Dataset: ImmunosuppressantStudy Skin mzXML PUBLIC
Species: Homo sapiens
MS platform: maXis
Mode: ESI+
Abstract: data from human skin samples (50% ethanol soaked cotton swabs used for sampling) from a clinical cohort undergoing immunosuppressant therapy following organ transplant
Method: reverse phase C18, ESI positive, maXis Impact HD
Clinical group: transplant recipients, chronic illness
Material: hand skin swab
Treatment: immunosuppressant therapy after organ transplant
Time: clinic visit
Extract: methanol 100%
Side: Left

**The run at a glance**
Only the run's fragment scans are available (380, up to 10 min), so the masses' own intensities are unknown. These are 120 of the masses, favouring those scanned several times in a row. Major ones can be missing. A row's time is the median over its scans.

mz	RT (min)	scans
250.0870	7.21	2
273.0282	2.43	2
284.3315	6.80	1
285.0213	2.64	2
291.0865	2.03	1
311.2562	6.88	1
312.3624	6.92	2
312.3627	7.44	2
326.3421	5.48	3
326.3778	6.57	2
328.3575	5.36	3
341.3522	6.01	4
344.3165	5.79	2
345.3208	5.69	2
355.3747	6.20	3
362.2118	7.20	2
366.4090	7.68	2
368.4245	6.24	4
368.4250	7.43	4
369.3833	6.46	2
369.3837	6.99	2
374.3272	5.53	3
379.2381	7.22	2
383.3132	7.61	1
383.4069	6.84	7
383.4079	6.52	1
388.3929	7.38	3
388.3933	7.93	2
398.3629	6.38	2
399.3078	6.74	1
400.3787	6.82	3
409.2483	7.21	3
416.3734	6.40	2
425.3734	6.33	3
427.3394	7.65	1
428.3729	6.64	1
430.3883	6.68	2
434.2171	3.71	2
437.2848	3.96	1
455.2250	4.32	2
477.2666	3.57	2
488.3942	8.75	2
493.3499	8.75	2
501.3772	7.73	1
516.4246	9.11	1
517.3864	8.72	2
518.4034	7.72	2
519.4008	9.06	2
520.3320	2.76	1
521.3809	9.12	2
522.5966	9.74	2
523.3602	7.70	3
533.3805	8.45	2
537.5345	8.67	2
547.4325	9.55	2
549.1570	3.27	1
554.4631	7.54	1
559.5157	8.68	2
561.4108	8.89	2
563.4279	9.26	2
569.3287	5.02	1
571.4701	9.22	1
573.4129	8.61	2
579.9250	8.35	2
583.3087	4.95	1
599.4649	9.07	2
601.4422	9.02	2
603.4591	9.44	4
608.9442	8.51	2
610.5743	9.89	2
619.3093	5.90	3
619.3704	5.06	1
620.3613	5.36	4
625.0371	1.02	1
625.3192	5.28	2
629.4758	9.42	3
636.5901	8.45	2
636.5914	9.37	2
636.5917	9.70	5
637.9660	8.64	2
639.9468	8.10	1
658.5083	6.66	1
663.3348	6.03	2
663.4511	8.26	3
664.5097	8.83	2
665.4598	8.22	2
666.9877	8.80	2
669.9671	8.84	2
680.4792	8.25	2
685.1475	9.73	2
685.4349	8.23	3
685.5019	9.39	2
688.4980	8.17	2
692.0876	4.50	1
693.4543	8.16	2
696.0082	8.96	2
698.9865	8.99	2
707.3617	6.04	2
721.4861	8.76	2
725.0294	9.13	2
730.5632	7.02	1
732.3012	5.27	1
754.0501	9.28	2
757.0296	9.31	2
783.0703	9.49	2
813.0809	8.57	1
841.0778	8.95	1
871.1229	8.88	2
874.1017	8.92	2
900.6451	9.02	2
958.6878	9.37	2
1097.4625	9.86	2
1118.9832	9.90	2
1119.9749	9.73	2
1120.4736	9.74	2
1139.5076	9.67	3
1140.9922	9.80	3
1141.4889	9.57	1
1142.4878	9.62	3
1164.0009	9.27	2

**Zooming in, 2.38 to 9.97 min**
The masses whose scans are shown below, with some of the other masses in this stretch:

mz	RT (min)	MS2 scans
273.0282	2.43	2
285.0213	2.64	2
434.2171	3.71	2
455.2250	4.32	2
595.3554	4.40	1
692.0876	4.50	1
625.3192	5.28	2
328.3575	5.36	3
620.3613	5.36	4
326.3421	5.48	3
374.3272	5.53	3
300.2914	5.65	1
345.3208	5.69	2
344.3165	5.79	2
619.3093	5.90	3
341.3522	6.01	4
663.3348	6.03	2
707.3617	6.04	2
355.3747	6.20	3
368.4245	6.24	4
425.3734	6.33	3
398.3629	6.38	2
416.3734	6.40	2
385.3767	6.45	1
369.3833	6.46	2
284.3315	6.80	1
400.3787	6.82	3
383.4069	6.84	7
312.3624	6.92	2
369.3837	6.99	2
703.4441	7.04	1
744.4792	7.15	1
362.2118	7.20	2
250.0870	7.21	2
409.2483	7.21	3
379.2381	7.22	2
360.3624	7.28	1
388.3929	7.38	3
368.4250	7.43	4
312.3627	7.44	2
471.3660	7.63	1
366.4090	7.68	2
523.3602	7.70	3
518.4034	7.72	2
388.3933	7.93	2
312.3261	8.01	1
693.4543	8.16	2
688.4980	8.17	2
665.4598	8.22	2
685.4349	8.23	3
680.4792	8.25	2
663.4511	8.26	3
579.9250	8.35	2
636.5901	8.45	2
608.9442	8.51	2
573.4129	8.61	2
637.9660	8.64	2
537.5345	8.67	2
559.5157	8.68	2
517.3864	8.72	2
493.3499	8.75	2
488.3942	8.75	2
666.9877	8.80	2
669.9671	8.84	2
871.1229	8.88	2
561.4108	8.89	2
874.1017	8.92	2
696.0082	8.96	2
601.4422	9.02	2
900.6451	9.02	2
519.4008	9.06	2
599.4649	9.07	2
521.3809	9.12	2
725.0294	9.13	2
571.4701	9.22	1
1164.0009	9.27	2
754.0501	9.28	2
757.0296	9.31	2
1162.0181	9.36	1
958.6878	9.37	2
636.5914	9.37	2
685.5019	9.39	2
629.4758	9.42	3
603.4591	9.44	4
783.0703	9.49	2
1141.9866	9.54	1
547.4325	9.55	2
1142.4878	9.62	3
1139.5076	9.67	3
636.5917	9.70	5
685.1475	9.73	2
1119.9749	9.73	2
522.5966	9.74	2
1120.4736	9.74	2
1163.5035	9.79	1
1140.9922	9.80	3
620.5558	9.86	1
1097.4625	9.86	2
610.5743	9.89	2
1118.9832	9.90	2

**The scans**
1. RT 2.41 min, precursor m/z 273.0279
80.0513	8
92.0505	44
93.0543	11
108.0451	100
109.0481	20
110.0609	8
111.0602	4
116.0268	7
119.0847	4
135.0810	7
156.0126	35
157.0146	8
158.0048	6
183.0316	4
Fragments with one fitting formula: 110.0609 C6H8NO+, 108.0451 C6H6NO+, 92.0505 C6H6N+. No formula scored well. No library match.

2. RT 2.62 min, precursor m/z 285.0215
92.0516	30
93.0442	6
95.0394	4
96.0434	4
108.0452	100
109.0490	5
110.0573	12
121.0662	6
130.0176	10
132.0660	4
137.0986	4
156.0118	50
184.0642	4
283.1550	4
[M+H]+ of C10H9ClN4O2S, probably Sulfachloropyridazine, Nc1ccc(S(=O)(=O)Nc2ccc(Cl)nn2)cc1. Estimated probability 0.86. Likely class: Benzene and substituted derivatives.
Peak formulas, by exact mass:
- 93.0442 C5H5N2+ (loss of C5H5ClN2O2S)
- 108.0452 C6H6NO+ (loss of C4H4ClN3OS)
- 130.0176 C4H5ClN3+ (loss of C6H5NO2S)
- 156.0118 C6H6NO2S+ (loss of C4H4ClN3)
Structure candidates for C10H9ClN4O2S [M+H]+, most likely first:
- Sulfachloropyridazine, Nc1ccc(S(=O)(=O)Nc2ccc(Cl)nn2)cc1, p=0.86
- Sulfaclozine, Nc1ccc(S(=O)(=O)Nc2cncc(Cl)n2)cc1, p=0.05
- not listed, p=0.09

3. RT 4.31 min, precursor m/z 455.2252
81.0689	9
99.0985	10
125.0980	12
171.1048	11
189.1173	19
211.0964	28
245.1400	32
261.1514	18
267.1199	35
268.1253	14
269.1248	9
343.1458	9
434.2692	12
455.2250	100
Best ion formula, uncertain: C21H36NaO9+.

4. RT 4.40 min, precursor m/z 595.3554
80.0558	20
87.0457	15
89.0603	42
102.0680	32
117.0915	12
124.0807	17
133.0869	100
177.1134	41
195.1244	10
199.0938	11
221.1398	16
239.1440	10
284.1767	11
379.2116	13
Fragments with one fitting formula: 133.0869 C6H13O3+, 117.0915 C6H13O2+, 89.0603 C4H9O2+. Often a marker: 133.0869 (polyethylene glycol unit), 89.0603 (polyethylene glycol unit); isomers are possible. No formula scored well. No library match.

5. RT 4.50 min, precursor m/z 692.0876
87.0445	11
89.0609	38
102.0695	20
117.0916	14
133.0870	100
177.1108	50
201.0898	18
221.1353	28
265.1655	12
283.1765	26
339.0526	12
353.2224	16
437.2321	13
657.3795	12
Fragments with one fitting formula: 133.0870 C6H13O3+, 117.0916 C6H13O2+, 87.0445 C4H7O2+. Often a marker: 133.0870 (polyethylene glycol unit); isomers are possible. No formula scored well. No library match.

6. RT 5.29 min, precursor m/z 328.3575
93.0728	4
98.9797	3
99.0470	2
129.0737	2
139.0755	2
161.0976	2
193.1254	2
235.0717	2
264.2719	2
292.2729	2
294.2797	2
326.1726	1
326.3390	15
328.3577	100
Best ion formula, uncertain: C21H46NO+.

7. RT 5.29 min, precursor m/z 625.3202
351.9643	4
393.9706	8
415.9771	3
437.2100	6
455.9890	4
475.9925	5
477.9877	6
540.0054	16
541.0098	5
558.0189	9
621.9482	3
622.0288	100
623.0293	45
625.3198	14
Composition C30H50NaO12+; not identified further. This ion alone may not settle the call. Much of the strong signal is not assigned to this ion.

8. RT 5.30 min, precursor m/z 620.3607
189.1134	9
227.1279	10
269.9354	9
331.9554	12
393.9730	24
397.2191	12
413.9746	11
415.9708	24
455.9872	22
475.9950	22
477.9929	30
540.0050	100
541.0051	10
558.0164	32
Composition C30H54NO12+; not identified further. This scan alone may not settle the call. Much of the strong signal is not assigned to this ion.

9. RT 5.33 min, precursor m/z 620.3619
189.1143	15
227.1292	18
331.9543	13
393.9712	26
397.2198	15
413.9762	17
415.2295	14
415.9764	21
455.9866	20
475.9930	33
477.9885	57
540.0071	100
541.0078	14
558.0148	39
Composition C30H54NO12+; not identified further. This scan alone may not settle the call. Much of the strong signal is not assigned to this ion.

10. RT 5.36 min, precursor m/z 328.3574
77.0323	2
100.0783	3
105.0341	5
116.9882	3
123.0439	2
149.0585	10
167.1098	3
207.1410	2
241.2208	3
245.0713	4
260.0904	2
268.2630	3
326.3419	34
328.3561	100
Best ion formula, uncertain: C21H46NO+.

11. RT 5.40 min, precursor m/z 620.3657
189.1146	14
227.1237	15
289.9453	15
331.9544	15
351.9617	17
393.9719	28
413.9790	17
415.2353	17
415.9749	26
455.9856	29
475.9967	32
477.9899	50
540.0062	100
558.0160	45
Composition C30H54NO12+; not identified further. This scan alone may not settle the call. Much of the strong signal is not assigned to this ion.

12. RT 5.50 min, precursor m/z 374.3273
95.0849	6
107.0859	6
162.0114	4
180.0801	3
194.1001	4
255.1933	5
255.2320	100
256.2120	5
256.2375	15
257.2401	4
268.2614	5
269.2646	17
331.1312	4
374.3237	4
Best ion formula, uncertain: C21H44NO4+. This scan alone may not settle the call. Estimated probability 0.78.
Peak formulas, by exact mass:
- 95.0849 C7H11+
- 107.0859 C8H11+
- 255.2320 C16H31O2+ (loss of C5H13NO2)
- 374.3237 C21H44NO4+ precursor

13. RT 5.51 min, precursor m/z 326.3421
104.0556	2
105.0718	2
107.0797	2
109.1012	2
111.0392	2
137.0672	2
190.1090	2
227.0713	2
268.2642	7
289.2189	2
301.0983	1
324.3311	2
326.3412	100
Best ion formula, uncertain: C21H44NO+.

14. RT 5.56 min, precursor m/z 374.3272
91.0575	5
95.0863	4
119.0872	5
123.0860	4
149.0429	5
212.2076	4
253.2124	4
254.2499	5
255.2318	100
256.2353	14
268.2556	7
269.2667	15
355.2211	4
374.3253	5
Best ion formula, uncertain: C21H44NO4+. This scan alone may not settle the call. Estimated probability 0.79.
Peak formulas, by exact mass:
- 95.0863 C7H11+
- 255.2318 C16H31O2+ (loss of C5H13NO2)
- 374.3253 C21H44NO4+ precursor

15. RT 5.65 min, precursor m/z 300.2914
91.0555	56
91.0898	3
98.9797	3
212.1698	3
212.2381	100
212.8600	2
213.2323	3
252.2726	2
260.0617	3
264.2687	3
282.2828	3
Ion C18H38NO2+, likely [M+H]+ of C18H37NO2; structure open. This scan alone may not settle the call. Estimated probability 0.71.
Peak formulas, by exact mass:
- 212.2381 C14H30N+ (loss of C4H8O2)

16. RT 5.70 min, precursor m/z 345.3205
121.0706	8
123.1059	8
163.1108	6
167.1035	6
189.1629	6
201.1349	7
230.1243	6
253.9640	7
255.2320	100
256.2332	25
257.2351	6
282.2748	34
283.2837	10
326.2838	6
Best ion formula, uncertain: C20H42NO3+. The selected precursor is its M+1 isotope peak. Estimated probability 0.67.

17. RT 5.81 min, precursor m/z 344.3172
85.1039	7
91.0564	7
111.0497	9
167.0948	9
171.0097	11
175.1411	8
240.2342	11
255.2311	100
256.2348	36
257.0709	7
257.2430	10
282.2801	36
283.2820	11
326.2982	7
Best ion formula, uncertain: C20H42NO3+. This scan alone may not settle the call. Estimated probability 0.86.
Peak formulas, by exact mass:
- 255.2311 C16H31O2+ (loss of C4H11NO)
- 282.2801 C18H36NO+ (loss of C2H6O2)

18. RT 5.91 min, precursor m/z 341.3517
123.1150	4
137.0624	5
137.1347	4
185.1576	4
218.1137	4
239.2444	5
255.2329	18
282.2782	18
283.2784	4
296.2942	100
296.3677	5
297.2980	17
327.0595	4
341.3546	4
Tentatively N-[3-(dimethylamino)propyl]hexadecanamide, CCCCCCCCCCCCCCCC(=O)NCCCN(C)C or a related isomer (C21H44N2O, [M+H]+). This scan alone may not settle the call. Estimated probability 0.69.
Peak formulas, by exact mass:
- 282.2782 C18H36NO+ (loss of C3H9N)
- 296.2942 C19H38NO+ (loss of C2H7N)
- 341.3546 C21H45N2O+ precursor

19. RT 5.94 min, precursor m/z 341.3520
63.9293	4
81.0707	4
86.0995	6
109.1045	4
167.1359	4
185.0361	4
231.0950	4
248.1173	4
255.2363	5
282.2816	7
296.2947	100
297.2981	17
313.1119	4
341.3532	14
Tentatively N-[3-(dimethylamino)propyl]hexadecanamide, CCCCCCCCCCCCCCCC(=O)NCCCN(C)C or a related isomer (C21H44N2O, [M+H]+). This scan alone may not settle the call. Estimated probability 0.69.
Peak formulas, by exact mass:
- 296.2947 C19H38NO+ (loss of C2H7N)
- 341.3532 C21H45N2O+ precursor

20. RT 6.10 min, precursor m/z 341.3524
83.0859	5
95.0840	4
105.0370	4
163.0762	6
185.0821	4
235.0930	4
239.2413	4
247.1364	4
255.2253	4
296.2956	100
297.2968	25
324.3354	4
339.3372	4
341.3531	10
Ion C21H45N2O+, likely [M+H]+ of C21H44N2O; structure open. Estimated probability 0.91. Likely class: Fatty Acyls. This scan alone may not settle the call.
Peak formulas, by exact mass:
- 83.0859 C6H11+
- 296.2956 C19H38NO+ (loss of C2H7N)
- 341.3531 C21H45N2O+ precursor
Structure candidates for C21H44N2O [M+H]+, most likely first:
- N-[3-(dimethylamino)propyl]hexadecanamide, CCCCCCCCCCCCCCCC(=O)NCCCN(C)C, p=0.40
- N-[2-(dimethylamino)ethyl]heptadecanamide, CCCCCCCCCCCCCCCCC(=O)NCCN(C)C, p=0.05
- not listed, p=0.55

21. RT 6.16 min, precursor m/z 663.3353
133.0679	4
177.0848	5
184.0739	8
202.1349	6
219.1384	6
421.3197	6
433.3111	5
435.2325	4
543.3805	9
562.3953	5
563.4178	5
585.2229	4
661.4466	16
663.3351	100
No formula scored well. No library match.

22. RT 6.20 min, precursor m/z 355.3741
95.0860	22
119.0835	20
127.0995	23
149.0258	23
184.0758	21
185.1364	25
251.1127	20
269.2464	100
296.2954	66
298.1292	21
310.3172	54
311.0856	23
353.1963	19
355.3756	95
Neutral losses: C2H7N to 310.3172. Fragments with one fitting formula: 95.0860 C7H11+. No formula scored well. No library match.

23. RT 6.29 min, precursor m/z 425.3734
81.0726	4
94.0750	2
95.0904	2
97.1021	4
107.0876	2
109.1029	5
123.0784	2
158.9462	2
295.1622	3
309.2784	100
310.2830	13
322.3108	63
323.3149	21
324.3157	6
Ion C25H49N2O3+, likely [M+H]+ of C25H48N2O3; structure open. This scan alone may not settle the call. Estimated probability 0.73.
Peak formulas, by exact mass:
- 97.1021 C7H13+
- 309.2784 C20H37O2+ (loss of C5H12N2O)
- 322.3108 C21H40NO+ (loss of C4H9NO2)
Structure candidates, most likely first:
- CCCCCCCCC=CCCCCCCCC(=O)NCCC[N+](C)(C)CC(=O)[O-] as [M+H]+, p=0.28
- CCCCCCCCC=CCCCCCCCC(=O)NCCC[N+](C)(C)CC(=O)O as [M]+, p=0.06
- CCCCCCC=CCCCCCCCCCC(=O)NCCC[N+](C)(C)CC(=O)[O-] as [M+H]+, p=0.04
- not listed, p=0.62

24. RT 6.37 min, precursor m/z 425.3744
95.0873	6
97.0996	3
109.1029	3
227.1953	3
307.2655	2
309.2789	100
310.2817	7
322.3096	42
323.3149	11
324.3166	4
Ion C25H49N2O3+, likely [M+H]+ of C25H48N2O3; structure open. This scan alone may not settle the call. Estimated probability 0.75.
Peak formulas, by exact mass:
- 309.2789 C20H37O2+ (loss of C5H12N2O)
- 322.3096 C21H40NO+ (loss of C4H9NO2)
Structure candidates, most likely first:
- CCCCCCCCC=CCCCCCCCC(=O)NCCC[N+](C)(C)CC(=O)[O-] as [M+H]+, p=0.28
- CCCCCCCCC=CCCCCCCCC(=O)NCCC[N+](C)(C)CC(=O)O as [M]+, p=0.06
- CCCCCCC=CCCCCCCCCCC(=O)NCCC[N+](C)(C)CC(=O)[O-] as [M+H]+, p=0.04
- not listed, p=0.62

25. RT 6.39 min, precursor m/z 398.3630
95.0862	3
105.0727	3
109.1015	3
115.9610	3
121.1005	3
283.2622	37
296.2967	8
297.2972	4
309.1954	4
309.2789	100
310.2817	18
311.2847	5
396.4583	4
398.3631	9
Best ion formula, uncertain: C24H48NO3+. This scan alone may not settle the call. Estimated probability 0.88.
Peak formulas, by exact mass:
- 283.2622 C18H35O2+ (loss of C6H13NO)
- 296.2967 C19H38NO+ (loss of C5H10O2)
- 309.2789 C20H37O2+ (loss of C4H11NO)
- 398.3631 C24H48NO3+ precursor

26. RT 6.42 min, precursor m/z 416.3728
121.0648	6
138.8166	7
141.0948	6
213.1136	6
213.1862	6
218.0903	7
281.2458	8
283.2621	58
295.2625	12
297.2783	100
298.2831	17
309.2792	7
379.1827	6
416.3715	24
Best ion formula, uncertain: C24H50NO4+. This scan alone may not settle the call. Estimated probability 0.82.
Peak formulas, by exact mass:
- 121.0648 C8H9O+
- 213.1862 C13H25O2+
- 283.2621 C18H35O2+ (loss of C6H15NO2)
- 297.2783 C19H37O2+ (loss of C5H13NO2)
- 416.3715 C24H50NO4+ precursor

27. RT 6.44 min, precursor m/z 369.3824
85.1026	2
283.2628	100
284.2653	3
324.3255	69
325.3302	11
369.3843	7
Best ion formula, uncertain: C23H49N2O+. This scan alone may not settle the call.

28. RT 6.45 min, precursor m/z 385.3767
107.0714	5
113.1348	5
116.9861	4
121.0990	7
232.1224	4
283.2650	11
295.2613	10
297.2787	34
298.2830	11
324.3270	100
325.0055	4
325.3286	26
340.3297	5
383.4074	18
Best ion formula, uncertain: C23H49N2O2+. This scan alone may not settle the call. Estimated probability 0.74.
Peak formulas, by exact mass:
- 283.2650 C18H35O2+ (loss of C5H14N2)
- 297.2787 C19H37O2+ (loss of C4H12N2)
- 324.3270 C21H42NO+ (loss of C2H7NO)
Structure candidates for C23H48N2O2 [M+H]+, most likely first:
- N,N-dimethyl-3-(octadecanoylamino)propan-1-amine oxide, CCCCCCCCCCCCCCCCCC(=O)NCCC[N+](C)(C)[O-], p=0.36
- CC(C)CCCCCCCCCCCCCCC(=O)NCCC[N+](C)(C)[O-], p=0.03
- not listed, p=0.61

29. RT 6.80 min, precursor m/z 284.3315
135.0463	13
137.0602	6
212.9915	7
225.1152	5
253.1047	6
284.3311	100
Best ion formula, uncertain: C19H42N+.

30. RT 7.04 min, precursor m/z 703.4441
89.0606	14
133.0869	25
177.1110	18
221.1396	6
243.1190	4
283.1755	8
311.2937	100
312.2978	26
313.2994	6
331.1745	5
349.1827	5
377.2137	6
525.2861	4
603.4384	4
Fragments with one fitting formula: 133.0869 C6H13O3+, 89.0606 C4H9O2+. Often a marker: 133.0869 (polyethylene glycol unit); isomers are possible. No formula scored well. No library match.

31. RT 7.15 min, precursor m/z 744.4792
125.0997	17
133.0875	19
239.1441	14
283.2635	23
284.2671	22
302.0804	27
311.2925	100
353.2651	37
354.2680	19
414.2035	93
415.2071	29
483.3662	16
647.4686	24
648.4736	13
No formula scored well. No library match.

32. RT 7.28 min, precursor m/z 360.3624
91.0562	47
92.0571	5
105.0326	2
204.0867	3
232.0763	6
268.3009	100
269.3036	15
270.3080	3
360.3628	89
Composition C25H46N+; not identified further. Estimated probability 0.97. Likely class: Benzene and substituted derivatives. This scan alone may not settle the call.
Peak formulas, by exact mass:
- 268.3009 C18H38N+ (loss of C7H8)
- 360.3628 C25H46N+ precursor

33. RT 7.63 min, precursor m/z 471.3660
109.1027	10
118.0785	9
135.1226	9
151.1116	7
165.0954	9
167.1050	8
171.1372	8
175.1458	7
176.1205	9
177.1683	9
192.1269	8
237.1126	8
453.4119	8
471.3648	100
Best ion formula, uncertain: C25H52NaO6+. This ion alone may not settle the call.

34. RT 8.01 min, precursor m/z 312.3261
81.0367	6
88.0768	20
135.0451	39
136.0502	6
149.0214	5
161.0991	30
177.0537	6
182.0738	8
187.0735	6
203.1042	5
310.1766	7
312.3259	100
Best ion formula, uncertain: C20H42NO+.

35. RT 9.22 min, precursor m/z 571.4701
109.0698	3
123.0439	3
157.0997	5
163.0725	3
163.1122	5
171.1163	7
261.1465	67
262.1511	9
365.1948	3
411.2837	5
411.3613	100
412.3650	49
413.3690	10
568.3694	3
Fragments with one fitting formula: 171.1163 C13H15+, 163.1122 C11H15O+. No formula scored well. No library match.

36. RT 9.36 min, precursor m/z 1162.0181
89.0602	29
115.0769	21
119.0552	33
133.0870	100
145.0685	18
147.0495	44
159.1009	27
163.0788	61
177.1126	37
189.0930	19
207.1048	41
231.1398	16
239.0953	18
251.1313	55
Fragments with one fitting formula: 133.0870 C6H13O3+, 89.0602 C4H9O2+. Often a marker: 133.0870 (polyethylene glycol unit), 89.0602 (polyethylene glycol unit); isomers are possible. No formula scored well. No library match.

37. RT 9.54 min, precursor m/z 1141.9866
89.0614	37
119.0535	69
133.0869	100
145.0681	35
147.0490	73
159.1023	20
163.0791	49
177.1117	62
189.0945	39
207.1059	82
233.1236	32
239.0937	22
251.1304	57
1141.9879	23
Fragments with one fitting formula: 159.1023 C8H15O3+, 133.0869 C6H13O3+. Often a marker: 133.0869 (polyethylene glycol unit); isomers are possible. No formula scored well. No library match.

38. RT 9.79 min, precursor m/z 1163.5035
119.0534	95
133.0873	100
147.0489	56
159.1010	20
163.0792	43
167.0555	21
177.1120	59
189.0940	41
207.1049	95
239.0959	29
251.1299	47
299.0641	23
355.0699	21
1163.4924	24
No formula scored well. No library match.

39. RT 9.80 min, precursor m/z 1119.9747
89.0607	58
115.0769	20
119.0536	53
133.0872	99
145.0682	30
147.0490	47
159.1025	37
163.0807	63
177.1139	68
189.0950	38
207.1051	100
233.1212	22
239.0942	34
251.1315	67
Fragments with one fitting formula: 159.1025 C8H15O3+, 89.0607 C4H9O2+. Often a marker: 89.0607 (polyethylene glycol unit); isomers are possible. No formula scored well. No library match.

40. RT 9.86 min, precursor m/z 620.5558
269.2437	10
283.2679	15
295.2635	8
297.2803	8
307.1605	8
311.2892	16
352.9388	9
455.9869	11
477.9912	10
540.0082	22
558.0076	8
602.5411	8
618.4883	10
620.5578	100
Best ion formula, uncertain: C37H75NNaO4+. This ion alone may not settle the call.

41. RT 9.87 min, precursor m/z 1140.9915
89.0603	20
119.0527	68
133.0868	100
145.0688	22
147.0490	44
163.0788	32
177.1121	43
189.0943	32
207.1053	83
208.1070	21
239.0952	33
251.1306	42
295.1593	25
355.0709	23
Fragments with one fitting formula: 133.0868 C6H13O3+, 89.0603 C4H9O2+. Often a marker: 133.0868 (polyethylene glycol unit), 89.0603 (polyethylene glycol unit); isomers are possible. No formula scored well. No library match.

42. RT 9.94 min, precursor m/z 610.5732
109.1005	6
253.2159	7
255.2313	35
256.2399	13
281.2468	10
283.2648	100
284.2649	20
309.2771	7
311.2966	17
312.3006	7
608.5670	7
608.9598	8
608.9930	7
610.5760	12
Best ion formula, uncertain: C38H76NO4+. This scan alone may not settle the call. Estimated probability 0.79.
Peak formulas, by exact mass:
- 109.1005 C8H13+
- 253.2159 C16H29O2+
- 255.2313 C16H31O2+
- 281.2468 C18H33O2+
- 283.2648 C18H35O2+
- 309.2771 C20H37O2+
- 311.2966 C20H39O2+
- 610.5760 C38H76NO4+ precursor
Structure candidates, most likely first:
- bis(2-hexadecanoyloxyethyl)-dimethylazanium, CCCCCCCCCCCCCCCC(=O)OCC[N+](C)(C)CCOC(=O)CCCCCCCCCCCCCCC as [M]+, p=0.23
- ethyl 12-[(Z)-octadec-9-enoyl]oxyoctadecanoate, CCCCCCCCC=CCCCCCCCC(=O)OC(CCCCCC)CCCCCCCCCCC(=O)OCC as [M+NH4]+, p=0.10
- ethyl (E)-18-octadecanoyloxyoctadec-9-enoate, CCCCCCCCCCCCCCCCCC(=O)OCCCCCCCCC=CCCCCCCCC(=O)OCC as [M+NH4]+, p=0.04
- not listed, p=0.63

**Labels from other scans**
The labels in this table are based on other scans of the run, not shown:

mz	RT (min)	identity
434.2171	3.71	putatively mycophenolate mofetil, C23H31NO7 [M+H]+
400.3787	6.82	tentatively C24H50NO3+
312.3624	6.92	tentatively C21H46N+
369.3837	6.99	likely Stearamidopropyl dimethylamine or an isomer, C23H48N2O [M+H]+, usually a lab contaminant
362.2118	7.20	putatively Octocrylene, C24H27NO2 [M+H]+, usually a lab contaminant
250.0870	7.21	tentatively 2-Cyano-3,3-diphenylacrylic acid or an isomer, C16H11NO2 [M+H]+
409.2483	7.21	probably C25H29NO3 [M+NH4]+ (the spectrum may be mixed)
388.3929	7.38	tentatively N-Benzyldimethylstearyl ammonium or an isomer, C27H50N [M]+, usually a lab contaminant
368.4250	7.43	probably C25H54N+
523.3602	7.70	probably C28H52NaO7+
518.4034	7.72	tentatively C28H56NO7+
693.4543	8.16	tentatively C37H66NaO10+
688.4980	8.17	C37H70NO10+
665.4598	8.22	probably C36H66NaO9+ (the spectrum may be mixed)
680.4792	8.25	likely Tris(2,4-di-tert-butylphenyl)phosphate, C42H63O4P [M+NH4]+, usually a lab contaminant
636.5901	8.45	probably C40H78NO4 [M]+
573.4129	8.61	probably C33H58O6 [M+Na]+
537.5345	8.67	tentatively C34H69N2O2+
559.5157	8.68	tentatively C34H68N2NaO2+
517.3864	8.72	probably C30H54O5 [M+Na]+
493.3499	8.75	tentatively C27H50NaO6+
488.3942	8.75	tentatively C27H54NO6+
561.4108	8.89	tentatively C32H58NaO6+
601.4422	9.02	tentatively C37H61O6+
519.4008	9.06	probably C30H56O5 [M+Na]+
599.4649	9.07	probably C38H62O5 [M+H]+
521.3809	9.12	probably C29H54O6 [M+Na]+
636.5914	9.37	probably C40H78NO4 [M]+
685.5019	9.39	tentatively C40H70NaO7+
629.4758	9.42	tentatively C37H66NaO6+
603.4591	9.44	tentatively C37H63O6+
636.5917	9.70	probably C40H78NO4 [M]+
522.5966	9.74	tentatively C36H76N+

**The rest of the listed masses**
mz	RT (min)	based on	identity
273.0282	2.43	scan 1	unlabelled
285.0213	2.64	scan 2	likely Sulfachloropyridazine, C10H9ClN4O2S [M+H]+, often an added standard
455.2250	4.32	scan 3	tentatively C21H36NaO9+
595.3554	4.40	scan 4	unlabelled
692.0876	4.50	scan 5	unlabelled
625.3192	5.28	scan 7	probably C30H50NaO12+ (the spectrum may be mixed)
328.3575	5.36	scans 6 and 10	tentatively C21H46NO+
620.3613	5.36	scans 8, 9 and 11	probably C30H54NO12+ (the spectrum may be mixed)
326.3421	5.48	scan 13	tentatively C21H44NO+
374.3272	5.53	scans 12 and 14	tentatively C21H44NO4+
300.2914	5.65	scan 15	probably C18H37NO2 [M+H]+
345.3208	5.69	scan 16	perhaps an isotope peak of C20H42NO3+
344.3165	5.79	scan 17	tentatively C20H42NO3+
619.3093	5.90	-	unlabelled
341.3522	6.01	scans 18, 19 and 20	tentatively N-[3-(dimethylamino)propyl]hexadecanamide or an isomer, C21H44N2O [M+H]+, usually a lab contaminant
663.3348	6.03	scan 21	unlabelled
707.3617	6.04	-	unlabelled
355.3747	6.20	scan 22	unlabelled
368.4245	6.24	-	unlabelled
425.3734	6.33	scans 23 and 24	probably C25H48N2O3 [M+H]+
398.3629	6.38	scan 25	tentatively C24H48NO3+
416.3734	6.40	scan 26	tentatively C24H50NO4+
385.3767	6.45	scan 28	tentatively C23H49N2O2+
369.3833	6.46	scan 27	tentatively C23H49N2O+
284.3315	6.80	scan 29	tentatively C19H42N+
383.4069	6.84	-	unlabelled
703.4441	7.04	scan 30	unlabelled
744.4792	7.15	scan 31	unlabelled
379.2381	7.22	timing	probably [M+NH4]+ of the molecule that gives 362.2118 (putatively Octocrylene), usually a lab contaminant
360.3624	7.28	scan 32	probably C25H46N+
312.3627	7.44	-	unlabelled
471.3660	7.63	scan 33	tentatively C25H52NaO6+
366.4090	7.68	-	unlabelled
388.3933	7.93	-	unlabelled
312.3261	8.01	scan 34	tentatively C20H42NO+
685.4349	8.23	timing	probably [M+Na]+ of the molecule that gives 680.4792 (likely Tris(2,4-di-tert-butylphenyl)phosphate), usually a lab contaminant
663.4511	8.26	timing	probably [M+H]+ of the molecule that gives 680.4792 (likely Tris(2,4-di-tert-butylphenyl)phosphate), usually a lab contaminant
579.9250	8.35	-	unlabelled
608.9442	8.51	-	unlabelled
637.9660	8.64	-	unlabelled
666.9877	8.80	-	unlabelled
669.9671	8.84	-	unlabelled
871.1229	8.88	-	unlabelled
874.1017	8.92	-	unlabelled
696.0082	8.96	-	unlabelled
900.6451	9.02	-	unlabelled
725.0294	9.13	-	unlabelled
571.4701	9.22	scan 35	unlabelled
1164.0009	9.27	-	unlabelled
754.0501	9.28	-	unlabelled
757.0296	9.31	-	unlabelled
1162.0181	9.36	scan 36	unlabelled
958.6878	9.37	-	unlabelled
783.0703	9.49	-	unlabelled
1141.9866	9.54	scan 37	unlabelled
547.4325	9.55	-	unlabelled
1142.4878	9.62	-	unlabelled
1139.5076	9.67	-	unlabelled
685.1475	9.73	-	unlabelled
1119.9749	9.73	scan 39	unlabelled
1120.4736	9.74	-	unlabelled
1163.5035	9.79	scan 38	unlabelled
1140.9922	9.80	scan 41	unlabelled
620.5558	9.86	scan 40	tentatively C37H75NNaO4+
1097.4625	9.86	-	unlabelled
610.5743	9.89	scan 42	tentatively C38H76NO4+
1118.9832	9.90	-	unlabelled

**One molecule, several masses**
- At 7.20 min, 2 masses probably come from one molecule, putatively Octocrylene (C24H27NO2), usually a lab contaminant: 362.2118 [M+H]+ and 379.2381 [M+NH4]+.
- At 8.25 min, 3 masses probably come from one molecule, likely Tris(2,4-di-tert-butylphenyl)phosphate (C42H63O4P), usually a lab contaminant: 680.4792 [M+NH4]+, 663.4511 [M+H]+ and 685.4349 [M+Na]+.